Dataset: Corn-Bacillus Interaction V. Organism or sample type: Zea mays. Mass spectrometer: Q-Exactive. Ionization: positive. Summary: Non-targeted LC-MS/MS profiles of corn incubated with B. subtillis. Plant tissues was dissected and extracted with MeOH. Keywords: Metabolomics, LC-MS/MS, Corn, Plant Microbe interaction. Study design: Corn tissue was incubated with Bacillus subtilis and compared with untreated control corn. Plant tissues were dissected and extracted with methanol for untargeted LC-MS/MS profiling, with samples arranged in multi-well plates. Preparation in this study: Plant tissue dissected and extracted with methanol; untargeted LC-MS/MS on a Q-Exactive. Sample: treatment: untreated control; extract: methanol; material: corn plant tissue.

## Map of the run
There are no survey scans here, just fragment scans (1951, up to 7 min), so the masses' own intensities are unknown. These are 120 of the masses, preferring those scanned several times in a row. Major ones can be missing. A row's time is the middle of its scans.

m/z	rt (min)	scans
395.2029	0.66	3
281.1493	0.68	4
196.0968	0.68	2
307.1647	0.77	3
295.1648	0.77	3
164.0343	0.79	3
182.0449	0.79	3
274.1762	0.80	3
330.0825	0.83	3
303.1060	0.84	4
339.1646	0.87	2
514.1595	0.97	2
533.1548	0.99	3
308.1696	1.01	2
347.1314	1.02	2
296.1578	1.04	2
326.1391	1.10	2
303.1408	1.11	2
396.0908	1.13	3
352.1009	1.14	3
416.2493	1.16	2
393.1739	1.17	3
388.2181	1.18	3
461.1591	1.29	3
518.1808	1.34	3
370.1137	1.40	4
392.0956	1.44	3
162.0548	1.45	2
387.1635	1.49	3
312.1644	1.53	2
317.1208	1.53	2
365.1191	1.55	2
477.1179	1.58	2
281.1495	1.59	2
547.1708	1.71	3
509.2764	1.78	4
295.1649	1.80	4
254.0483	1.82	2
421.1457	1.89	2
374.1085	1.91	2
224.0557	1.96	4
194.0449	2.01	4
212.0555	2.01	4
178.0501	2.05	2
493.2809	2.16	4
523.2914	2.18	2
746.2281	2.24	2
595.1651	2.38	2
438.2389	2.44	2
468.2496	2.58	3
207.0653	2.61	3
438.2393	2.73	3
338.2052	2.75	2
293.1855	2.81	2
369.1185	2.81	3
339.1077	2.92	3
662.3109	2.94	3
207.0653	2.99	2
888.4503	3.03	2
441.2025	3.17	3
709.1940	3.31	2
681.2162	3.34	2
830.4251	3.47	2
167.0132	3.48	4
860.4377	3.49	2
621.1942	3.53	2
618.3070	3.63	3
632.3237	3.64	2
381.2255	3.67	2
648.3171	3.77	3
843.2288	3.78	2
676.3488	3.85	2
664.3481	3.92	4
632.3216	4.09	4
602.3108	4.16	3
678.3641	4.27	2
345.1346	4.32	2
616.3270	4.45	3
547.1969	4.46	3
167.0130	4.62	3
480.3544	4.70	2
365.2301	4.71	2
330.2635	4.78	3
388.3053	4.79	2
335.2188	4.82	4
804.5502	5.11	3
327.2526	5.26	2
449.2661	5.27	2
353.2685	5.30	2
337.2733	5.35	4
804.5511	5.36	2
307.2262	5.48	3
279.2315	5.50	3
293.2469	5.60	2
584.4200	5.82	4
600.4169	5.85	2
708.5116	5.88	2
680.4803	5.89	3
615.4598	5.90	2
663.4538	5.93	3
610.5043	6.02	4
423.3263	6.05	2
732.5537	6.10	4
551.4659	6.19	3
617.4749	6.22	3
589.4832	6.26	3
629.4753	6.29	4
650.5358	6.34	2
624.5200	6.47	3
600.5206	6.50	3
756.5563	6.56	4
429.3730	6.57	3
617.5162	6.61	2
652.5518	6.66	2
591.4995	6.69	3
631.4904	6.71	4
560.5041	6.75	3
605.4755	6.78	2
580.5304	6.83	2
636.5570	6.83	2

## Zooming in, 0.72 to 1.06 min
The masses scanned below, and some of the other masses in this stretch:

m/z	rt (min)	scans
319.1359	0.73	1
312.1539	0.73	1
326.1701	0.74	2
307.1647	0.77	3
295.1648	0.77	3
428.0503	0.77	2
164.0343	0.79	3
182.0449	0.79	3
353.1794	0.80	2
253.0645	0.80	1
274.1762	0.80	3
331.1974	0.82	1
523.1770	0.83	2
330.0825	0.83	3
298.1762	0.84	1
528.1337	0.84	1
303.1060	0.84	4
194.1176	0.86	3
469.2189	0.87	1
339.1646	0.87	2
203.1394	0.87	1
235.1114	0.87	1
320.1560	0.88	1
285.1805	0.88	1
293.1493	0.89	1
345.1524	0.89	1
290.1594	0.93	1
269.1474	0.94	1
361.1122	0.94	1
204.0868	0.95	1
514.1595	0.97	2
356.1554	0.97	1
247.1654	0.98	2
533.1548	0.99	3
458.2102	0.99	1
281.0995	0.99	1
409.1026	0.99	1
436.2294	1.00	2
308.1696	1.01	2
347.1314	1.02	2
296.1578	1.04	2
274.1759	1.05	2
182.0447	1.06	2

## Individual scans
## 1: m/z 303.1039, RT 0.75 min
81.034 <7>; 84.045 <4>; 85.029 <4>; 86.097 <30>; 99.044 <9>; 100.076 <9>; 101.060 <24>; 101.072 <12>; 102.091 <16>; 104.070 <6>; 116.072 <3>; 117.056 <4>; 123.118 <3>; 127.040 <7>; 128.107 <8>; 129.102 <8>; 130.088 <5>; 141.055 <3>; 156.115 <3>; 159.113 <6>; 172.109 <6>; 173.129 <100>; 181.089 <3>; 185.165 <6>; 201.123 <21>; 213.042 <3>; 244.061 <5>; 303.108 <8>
By mass alone: 86.097 C5H12N+, 81.034 C5H5O+. No confident formula. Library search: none.

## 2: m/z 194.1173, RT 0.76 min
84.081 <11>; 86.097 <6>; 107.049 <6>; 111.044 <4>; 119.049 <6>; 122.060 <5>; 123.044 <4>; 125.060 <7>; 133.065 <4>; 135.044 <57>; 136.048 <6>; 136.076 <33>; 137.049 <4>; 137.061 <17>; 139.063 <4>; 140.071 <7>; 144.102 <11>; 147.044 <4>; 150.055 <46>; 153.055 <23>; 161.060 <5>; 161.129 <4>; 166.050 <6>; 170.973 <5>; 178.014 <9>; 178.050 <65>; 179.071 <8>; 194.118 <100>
Likely formula C11H15NO2 ([M+H]+, ion C11H16NO2+). Estimated probability 0.84.
Peak formulas, by exact mass: 84.081 = C5H10N+ (loss of C6H6O2); 86.097 = C5H12N+ (loss of C6H4O2); 107.049 = C7H7O+ (loss of C4H9NO); 111.044 = C6H7O2+ (loss of C5H9N); 119.049 = C8H7O+ (loss of C3H9NO); 122.060 = C7H8NO+ (loss of C4H8O); 123.044 = C7H7O2+ (loss of C4H9N); 125.060 = C7H9O2+ (loss of C4H7N); 133.065 = C9H9O+ (loss of C2H7NO); 135.044 = C8H7O2+ (loss of C3H9N); 136.076 = C8H10NO+ (loss of C3H6O); 140.071 = C7H10NO2+ (loss of C4H6); 144.102 = C7H14NO2+ (loss of C4H2); 150.055 = C8H8NO2+ (loss of C3H8); 194.118 = precursor

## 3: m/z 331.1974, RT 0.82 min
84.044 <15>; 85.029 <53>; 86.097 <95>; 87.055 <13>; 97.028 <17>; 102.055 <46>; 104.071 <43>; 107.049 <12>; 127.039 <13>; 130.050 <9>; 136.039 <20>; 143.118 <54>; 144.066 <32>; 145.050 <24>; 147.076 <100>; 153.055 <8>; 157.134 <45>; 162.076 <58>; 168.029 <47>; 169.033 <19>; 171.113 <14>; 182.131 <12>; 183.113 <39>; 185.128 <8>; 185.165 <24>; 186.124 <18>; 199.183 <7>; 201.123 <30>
Likely formula C14H26N4O5 ([M+H]+, ion C14H27N4O5+). Estimated probability 0.94.
Peak formulas, by exact mass: 84.044 = C4H6NO+; 85.029 = C4H5O2+; 86.097 = C5H12N+; 87.055 = C3H7N2O+; 97.028 = C5H5O2+; 102.055 = C4H8NO2+; 104.071 = C4H10NO2+; 107.049 = C7H7O+; 127.039 = C6H7O3+; 130.050 = C5H8NO3+; 136.039 = C7H6NO2+; 143.118 = C7H15N2O+ (loss of C7H12N2O4); 144.066 = C6H10NO3+ (loss of C8H17N3O2); 145.050 = C6H9O4+ (loss of C8H18N4O); 147.076 = C5H11N2O3+ (loss of C9H16N2O2); 153.055 = C8H9O3+ (loss of C6H18N4O2); 157.134 = C8H17N2O+ (loss of C6H10N2O4); 162.076 = C6H12NO4+ (loss of C8H15N3O); 168.029 = C7H6NO4+; 171.113 = C8H15N2O2+ (loss of C6H12N2O3); 183.113 = C9H15N2O2+ (loss of C5H12N2O3); 185.128 = C9H17N2O2+ (loss of C5H10N2O3); 185.165 = C10H21N2O+ (loss of C4H6N2O4); 186.124 = C8H16N3O2+ (loss of C6H11NO3); 201.123 = C9H17N2O3+ (loss of C5H10N2O2)

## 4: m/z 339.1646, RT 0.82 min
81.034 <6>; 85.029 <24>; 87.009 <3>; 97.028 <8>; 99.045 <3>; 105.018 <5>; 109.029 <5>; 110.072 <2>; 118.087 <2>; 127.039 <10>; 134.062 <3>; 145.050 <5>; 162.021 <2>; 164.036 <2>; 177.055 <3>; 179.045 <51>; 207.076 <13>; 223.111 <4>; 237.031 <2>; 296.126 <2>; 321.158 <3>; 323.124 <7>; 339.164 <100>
By mass alone: 105.018 C3H5O4+, 87.009 C3H3O3+, 85.029 C4H5O2+, 81.034 C5H5O+. Candidate ion formulas, none certain: C15H23N4O5+ 0.26. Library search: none.

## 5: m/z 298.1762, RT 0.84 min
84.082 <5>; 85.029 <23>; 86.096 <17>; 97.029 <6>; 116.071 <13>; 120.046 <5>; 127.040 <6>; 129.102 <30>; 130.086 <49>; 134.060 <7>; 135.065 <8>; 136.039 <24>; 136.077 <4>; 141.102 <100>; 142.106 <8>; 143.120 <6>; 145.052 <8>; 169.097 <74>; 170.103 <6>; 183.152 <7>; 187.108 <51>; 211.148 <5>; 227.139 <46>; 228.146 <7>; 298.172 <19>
Likely formula C14H23N3O4 ([M+H]+, ion C14H24N3O4+). Estimated probability 0.92.
Peak formulas, by exact mass: 84.082 = C5H10N+; 85.029 = C4H5O2+; 86.096 = C5H12N+; 116.071 = C5H10NO2+ (loss of C9H14N2O2); 129.102 = C6H13N2O+ (loss of C8H11NO3); 130.086 = C6H12NO2+ (loss of C8H12N2O2); 134.060 = C8H8NO+ (loss of C6H16N2O3); 135.065 = C5H11O4+ (loss of C9H13N3); 136.039 = C7H6NO2+ (loss of C7H18N2O2); 141.102 = C7H13N2O+ (loss of C7H11NO3); 169.097 = C8H13N2O2+ (loss of C6H11NO2); 187.108 = C8H15N2O3+ (loss of C6H9NO); 227.139 = C11H19N2O3+ (loss of C3H5NO)

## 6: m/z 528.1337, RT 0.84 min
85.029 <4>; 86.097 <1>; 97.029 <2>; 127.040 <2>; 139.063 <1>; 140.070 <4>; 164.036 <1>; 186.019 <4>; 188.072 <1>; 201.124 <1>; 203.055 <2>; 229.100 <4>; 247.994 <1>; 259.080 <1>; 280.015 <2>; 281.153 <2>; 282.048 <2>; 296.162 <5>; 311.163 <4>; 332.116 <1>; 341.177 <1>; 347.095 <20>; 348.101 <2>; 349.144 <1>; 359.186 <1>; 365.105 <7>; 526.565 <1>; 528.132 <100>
[M+Na]+ of C20H27NO14; probably DIBOA + O-Hex-Hex, O=C1C(OC2OC(CO)C(OC3OC(CO)C(O)C(O)C3O)C(O)C2O)Oc2ccccc2N1O or a near isomer. Estimated probability 0.77. Likely class: Benzoxazines. Another ion of the same compound would help confirm this.
Peak formulas, by exact mass: 85.029 = C4H5O2+; 86.097 = C5H12N+; 97.029 = C5H5O2+; 127.040 = C6H7O3+; 140.070 = C7H10NO2+; 188.072 = C11H10NO2+; 201.124 = C12H18NaO+; 203.055 = C8H11O6+; 229.100 = C18H13+; 347.095 = C12H20NaO10+ (loss of C8H7NO4); 365.105 = C12H22NaO11+ (loss of C8H5NO3); 528.132 = precursor

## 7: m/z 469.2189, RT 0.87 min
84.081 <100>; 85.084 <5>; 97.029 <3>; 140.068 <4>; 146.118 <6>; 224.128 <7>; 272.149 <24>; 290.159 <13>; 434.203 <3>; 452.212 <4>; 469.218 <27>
By mass alone: 84.081 C5H10N+. Candidate ion formulas, none certain: C22H33N2O9+ 0.11. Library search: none.

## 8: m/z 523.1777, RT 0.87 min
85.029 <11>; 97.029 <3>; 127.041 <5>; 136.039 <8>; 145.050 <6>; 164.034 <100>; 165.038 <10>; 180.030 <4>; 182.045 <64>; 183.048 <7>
Appears at about the same time as scan 6, and the two masses fit one molecule, C20H27NO14, as [M+Na]+ there and [M+NH4]+ here. DIBOA + O-Hex-Hex, O=C1C(OC2OC(CO)C(OC3OC(CO)C(O)C(O)C3O)C(O)C2O)Oc2ccccc2N1O or a close isomer (C20H27NO14, [M+NH4]+). Estimated probability 0.90.
Peak formulas, by exact mass: 85.029 = C4H5O2+; 136.039 = C7H6NO2+; 145.050 = C6H9O4+; 164.034 = C8H6NO3+; 182.045 = C8H8NO4+
Chance of each structure for C20H27NO14 [M+NH4]+: DIBOA + O-Hex-Hex, O=C1C(OC2OC(CO)C(OC3OC(CO)C(O)C(O)C3O)C(O)C2O)Oc2ccccc2N1O (0.37); O=C1C(OC2OC(COC3OC(CO)C(O)C(O)C3O)C(O)C(O)C2O)Oc2ccccc2N1O (in silico) (0.03); not listed (0.60)

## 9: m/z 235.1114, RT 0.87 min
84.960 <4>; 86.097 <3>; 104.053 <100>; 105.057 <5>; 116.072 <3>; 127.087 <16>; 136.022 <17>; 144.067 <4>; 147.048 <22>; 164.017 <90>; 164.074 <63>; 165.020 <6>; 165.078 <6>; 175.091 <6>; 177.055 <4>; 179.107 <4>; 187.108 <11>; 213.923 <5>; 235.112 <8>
Likely formula C9H18N2O3S ([M+H]+, ion C9H19N2O3S+). Estimated probability 0.97. Likely class: Carboxylic acids and derivatives.
Peak formulas, by exact mass: 104.053 = C4H10NS+ (loss of C5H9NO3); 127.087 = C6H11N2O+ (loss of C3H8O2S); 136.022 = C7H6NS+; 147.048 = C6H11O2S+ (loss of C3H8N2O); 164.074 = C6H14NO2S+ (loss of C3H5NO); 175.091 = C7H15N2OS+ (loss of C2H4O2); 187.108 = C8H15N2O3+ (loss of CH4S); 235.112 = precursor

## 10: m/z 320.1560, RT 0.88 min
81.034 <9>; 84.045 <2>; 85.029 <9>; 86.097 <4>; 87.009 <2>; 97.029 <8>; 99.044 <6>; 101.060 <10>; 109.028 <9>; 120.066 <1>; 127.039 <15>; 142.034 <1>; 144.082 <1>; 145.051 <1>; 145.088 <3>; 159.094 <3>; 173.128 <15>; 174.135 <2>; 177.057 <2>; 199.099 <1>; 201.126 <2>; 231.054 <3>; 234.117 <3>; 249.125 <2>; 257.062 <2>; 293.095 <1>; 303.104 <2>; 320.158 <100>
Comes out with scan 5, and together they fit one molecule, C14H23N3O4, as [M+H]+ there and [M+Na]+ here. Going by this scan only: By mass alone: 120.066 C4H10NO3+, 87.009 C3H3O3+, 86.097 C5H12N+, 85.029 C4H5O2+, 84.045 C4H6NO+, 81.034 C5H5O+. No confident formula. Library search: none.

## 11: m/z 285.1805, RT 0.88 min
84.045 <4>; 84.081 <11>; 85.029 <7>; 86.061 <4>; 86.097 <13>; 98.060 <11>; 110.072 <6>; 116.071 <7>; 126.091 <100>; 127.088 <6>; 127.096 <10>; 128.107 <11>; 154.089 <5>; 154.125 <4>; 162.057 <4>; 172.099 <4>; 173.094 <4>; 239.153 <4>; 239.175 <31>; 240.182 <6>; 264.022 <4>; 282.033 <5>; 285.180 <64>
Likely formula C14H24N2O4 ([M+H]+, ion C14H25N2O4+). Estimated probability 0.93. Likely class: Carboxylic acids and derivatives.
Peak formulas, by exact mass: 84.045 = C4H6NO+; 84.081 = C5H10N+; 85.029 = C4H5O2+; 86.061 = C4H8NO+ (loss of C10H17NO3); 86.097 = C5H12N+ (loss of C9H13NO4); 98.060 = C5H8NO+ (loss of C9H17NO3); 116.071 = C5H10NO2+ (loss of C9H15NO2); 126.091 = C7H12NO+ (loss of C7H13NO3); 127.088 = C6H11N2O+ (loss of C8H14O3); 128.107 = C7H14NO+ (loss of C7H11NO3); 239.175 = C13H23N2O2+ (loss of CH2O2); 285.180 = precursor

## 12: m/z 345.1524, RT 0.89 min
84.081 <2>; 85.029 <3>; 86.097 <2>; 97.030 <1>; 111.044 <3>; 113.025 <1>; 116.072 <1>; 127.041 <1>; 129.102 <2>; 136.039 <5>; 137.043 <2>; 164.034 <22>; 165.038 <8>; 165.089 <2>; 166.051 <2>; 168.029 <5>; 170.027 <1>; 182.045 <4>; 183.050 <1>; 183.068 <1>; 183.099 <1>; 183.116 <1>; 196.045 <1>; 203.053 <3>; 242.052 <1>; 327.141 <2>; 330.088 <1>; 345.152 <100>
Best ion formula, uncertain: C14H26NaO8+.

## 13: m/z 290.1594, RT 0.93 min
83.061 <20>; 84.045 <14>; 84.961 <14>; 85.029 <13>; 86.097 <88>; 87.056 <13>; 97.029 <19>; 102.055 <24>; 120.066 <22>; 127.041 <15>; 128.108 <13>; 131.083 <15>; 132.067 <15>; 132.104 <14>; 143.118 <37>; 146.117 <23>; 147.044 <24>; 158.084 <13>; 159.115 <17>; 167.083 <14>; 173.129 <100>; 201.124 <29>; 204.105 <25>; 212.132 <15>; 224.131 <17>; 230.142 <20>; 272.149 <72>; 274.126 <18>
Losses from the precursor: H2O to 272.149. By mass alone: 120.066 C4H10NO3+, 102.055 C4H8NO2+, 87.056 C3H7N2O+, 86.097 C5H12N+, 85.029 C4H5O2+, 84.045 C4H6NO+, 83.061 C4H7N2+. No confident formula. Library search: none.

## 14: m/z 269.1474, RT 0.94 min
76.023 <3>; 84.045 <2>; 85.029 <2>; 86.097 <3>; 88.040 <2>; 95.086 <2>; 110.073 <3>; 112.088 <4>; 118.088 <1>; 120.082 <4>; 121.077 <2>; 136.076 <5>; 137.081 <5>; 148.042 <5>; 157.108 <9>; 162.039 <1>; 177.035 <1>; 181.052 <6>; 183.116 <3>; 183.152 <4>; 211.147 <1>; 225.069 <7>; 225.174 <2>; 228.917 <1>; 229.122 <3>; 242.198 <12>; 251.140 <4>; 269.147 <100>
Composition C11H22N2NaO4+; not identified further. Another ion of the same compound would help confirm this.

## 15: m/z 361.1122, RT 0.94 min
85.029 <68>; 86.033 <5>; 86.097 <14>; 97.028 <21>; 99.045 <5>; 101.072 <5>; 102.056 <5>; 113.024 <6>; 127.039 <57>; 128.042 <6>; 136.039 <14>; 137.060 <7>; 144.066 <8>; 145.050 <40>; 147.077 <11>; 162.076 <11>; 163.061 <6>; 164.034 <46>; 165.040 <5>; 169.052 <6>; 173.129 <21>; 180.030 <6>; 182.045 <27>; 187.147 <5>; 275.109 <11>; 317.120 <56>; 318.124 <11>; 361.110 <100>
By mass alone: 144.066 C6H10NO3+, 113.024 C5H5O3+, 99.045 C5H7O2+, 86.097 C5H12N+, 85.029 C4H5O2+. No confident formula. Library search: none.

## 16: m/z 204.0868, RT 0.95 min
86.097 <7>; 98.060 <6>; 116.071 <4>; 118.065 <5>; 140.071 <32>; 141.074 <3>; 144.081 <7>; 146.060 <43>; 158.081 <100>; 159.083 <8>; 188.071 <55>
[M+H]+ of C8H13NO5; best candidate, uncertain: 2-[(2-carboxyacetyl)amino]-3-methylbutanoic acid, CC(C)C(NC(=O)CC(=O)O)C(=O)O. Estimated probability 0.59. Likely class: Carboxylic acids and derivatives.
Peak formulas, by exact mass: 86.097 = C5H12N+ (loss of C3H2O5); 98.060 = C5H8NO+ (loss of C3H6O4); 140.071 = C7H10NO2+ (loss of CH2O2 + H2O); 158.081 = C7H12NO3+ (loss of CH2O2)
Chance of each structure for C8H13NO5 [M+H]+: 2-[(2-carboxyacetyl)amino]-3-methylbutanoic acid, CC(C)C(NC(=O)CC(=O)O)C(=O)O (0.59); not listed (0.41)

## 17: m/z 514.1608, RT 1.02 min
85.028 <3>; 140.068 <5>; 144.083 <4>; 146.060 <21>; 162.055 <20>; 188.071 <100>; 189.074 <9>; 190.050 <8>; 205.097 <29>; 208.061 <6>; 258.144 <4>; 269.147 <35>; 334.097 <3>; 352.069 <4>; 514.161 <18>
Best ion formula, uncertain: C21H30NaO13+. The selected precursor is its M+1 isotope peak.

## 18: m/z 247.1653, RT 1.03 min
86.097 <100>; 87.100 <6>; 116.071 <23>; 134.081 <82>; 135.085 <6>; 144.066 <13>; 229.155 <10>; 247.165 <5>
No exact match. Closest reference: Leu-Glu, CC(C)CC(N)C(=O)NC(CCC(=O)O)C(=O)O ([M+H]+ 261.1445), shifted by -13.9793 (+H2 -O). Ion C11H23N2O4+, neutral C11H22N2O4. The formula is firmer than the structure.
Peak formulas, by exact mass: 86.097 = C5H12N+ (loss of C6H11NO4); 116.071 = C5H10NO2+ (loss of C6H13NO2); 134.081 = C5H12NO3+ (loss of C6H11NO); 229.155 = C11H21N2O3+ (loss of H2O); 247.165 = precursor

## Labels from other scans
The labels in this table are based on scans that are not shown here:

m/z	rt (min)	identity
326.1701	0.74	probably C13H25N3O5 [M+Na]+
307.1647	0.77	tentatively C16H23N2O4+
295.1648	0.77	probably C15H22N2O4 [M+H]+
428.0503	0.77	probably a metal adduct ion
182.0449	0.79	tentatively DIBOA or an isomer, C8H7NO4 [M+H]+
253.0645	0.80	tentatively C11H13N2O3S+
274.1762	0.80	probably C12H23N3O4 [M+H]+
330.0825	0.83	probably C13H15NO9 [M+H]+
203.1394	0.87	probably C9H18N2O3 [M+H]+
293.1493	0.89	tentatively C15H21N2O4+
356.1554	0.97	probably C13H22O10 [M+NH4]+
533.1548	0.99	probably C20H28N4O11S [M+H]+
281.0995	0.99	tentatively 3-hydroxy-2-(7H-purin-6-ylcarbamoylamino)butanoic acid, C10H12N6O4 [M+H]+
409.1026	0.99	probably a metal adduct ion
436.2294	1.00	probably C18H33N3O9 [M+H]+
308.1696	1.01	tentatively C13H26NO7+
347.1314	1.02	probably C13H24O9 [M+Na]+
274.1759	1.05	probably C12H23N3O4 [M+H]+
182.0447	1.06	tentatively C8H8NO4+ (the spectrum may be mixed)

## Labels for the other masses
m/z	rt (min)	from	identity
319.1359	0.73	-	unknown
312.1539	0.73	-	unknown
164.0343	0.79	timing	probably [M+H-H2O]+ of the molecule that gives 182.0449 (tentatively DIBOA or an isomer)
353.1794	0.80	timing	probably [M+Na]+ of the molecule that gives 331.1974 (C14H26N4O5)
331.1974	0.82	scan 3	probably C14H26N4O5 [M+H]+
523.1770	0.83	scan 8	DIBOA + O-Hex-Hex or an isomer, C20H27NO14 [M+NH4]+
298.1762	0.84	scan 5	probably C14H23N3O4 [M+H]+
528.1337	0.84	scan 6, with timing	probably [M+Na]+ of the molecule that gives 523.1770 (DIBOA + O-Hex-Hex or an isomer)
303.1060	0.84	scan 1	unknown
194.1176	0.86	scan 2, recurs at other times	probably C11H15NO2 [M+H]+ (perhaps background, or a peak's tail)
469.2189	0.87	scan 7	unknown
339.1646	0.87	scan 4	unknown
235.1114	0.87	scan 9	probably C9H18N2O3S [M+H]+
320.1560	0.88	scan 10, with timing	probably [M+Na]+ of the molecule that gives 298.1762 (C14H23N3O4)
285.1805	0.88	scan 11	probably C14H24N2O4 [M+H]+
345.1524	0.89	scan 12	tentatively C14H26NaO8+
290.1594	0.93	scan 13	unknown
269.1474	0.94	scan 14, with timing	probably [M+Na]+ of the molecule that gives 247.1654 (C11H22N2O4)
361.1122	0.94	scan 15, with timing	probably [M+Na]+ of the molecule that gives 356.1554 (C13H22O10)
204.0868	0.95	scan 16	tentatively 2-[(2-carboxyacetyl)amino]-3-methylbutanoic acid, C8H13NO5 [M+H]+
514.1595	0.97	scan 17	perhaps an isotope peak of C21H30NaO13+
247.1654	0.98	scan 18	probably C11H22N2O4 [M+H]+
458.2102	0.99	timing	probably [M+Na]+ of the molecule that gives 436.2294 (C18H33N3O9)
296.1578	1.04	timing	probably [M+Na]+ of the molecule that gives 274.1759 (C12H23N3O4)

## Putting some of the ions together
- At 0.79 min, 2 masses probably come from one molecule, tentatively DIBOA or an isomer (C8H7NO4): 182.0449 [M+H]+ and 164.0343 [M+H-H2O]+.
- At 0.82 min, 2 masses probably come from one molecule, C14H26N4O5: 331.1974 [M+H]+ and 353.1794 [M+Na]+.
- At 0.83 min, 2 masses probably come from one molecule, DIBOA + O-Hex-Hex or an isomer (C20H27NO14): 523.1770 [M+NH4]+ and 528.1337 [M+Na]+.
- At 0.84 min, 2 masses probably come from one molecule, C14H23N3O4: 298.1762 [M+H]+ and 320.1560 [M+Na]+.
- At 0.97 min, 2 masses probably come from one molecule, C13H22O10: 356.1554 [M+NH4]+ and 361.1122 [M+Na]+.
- At 0.98 min, 2 masses probably come from one molecule, C11H22N2O4: 247.1654 [M+H]+ and 269.1474 [M+Na]+.
- At 1.00 min, 2 masses probably come from one molecule, C18H33N3O9: 436.2294 [M+H]+ and 458.2102 [M+Na]+.
- At 1.05 min, 2 masses probably come from one molecule, C12H23N3O4: 274.1759 [M+H]+ and 296.1578 [M+Na]+.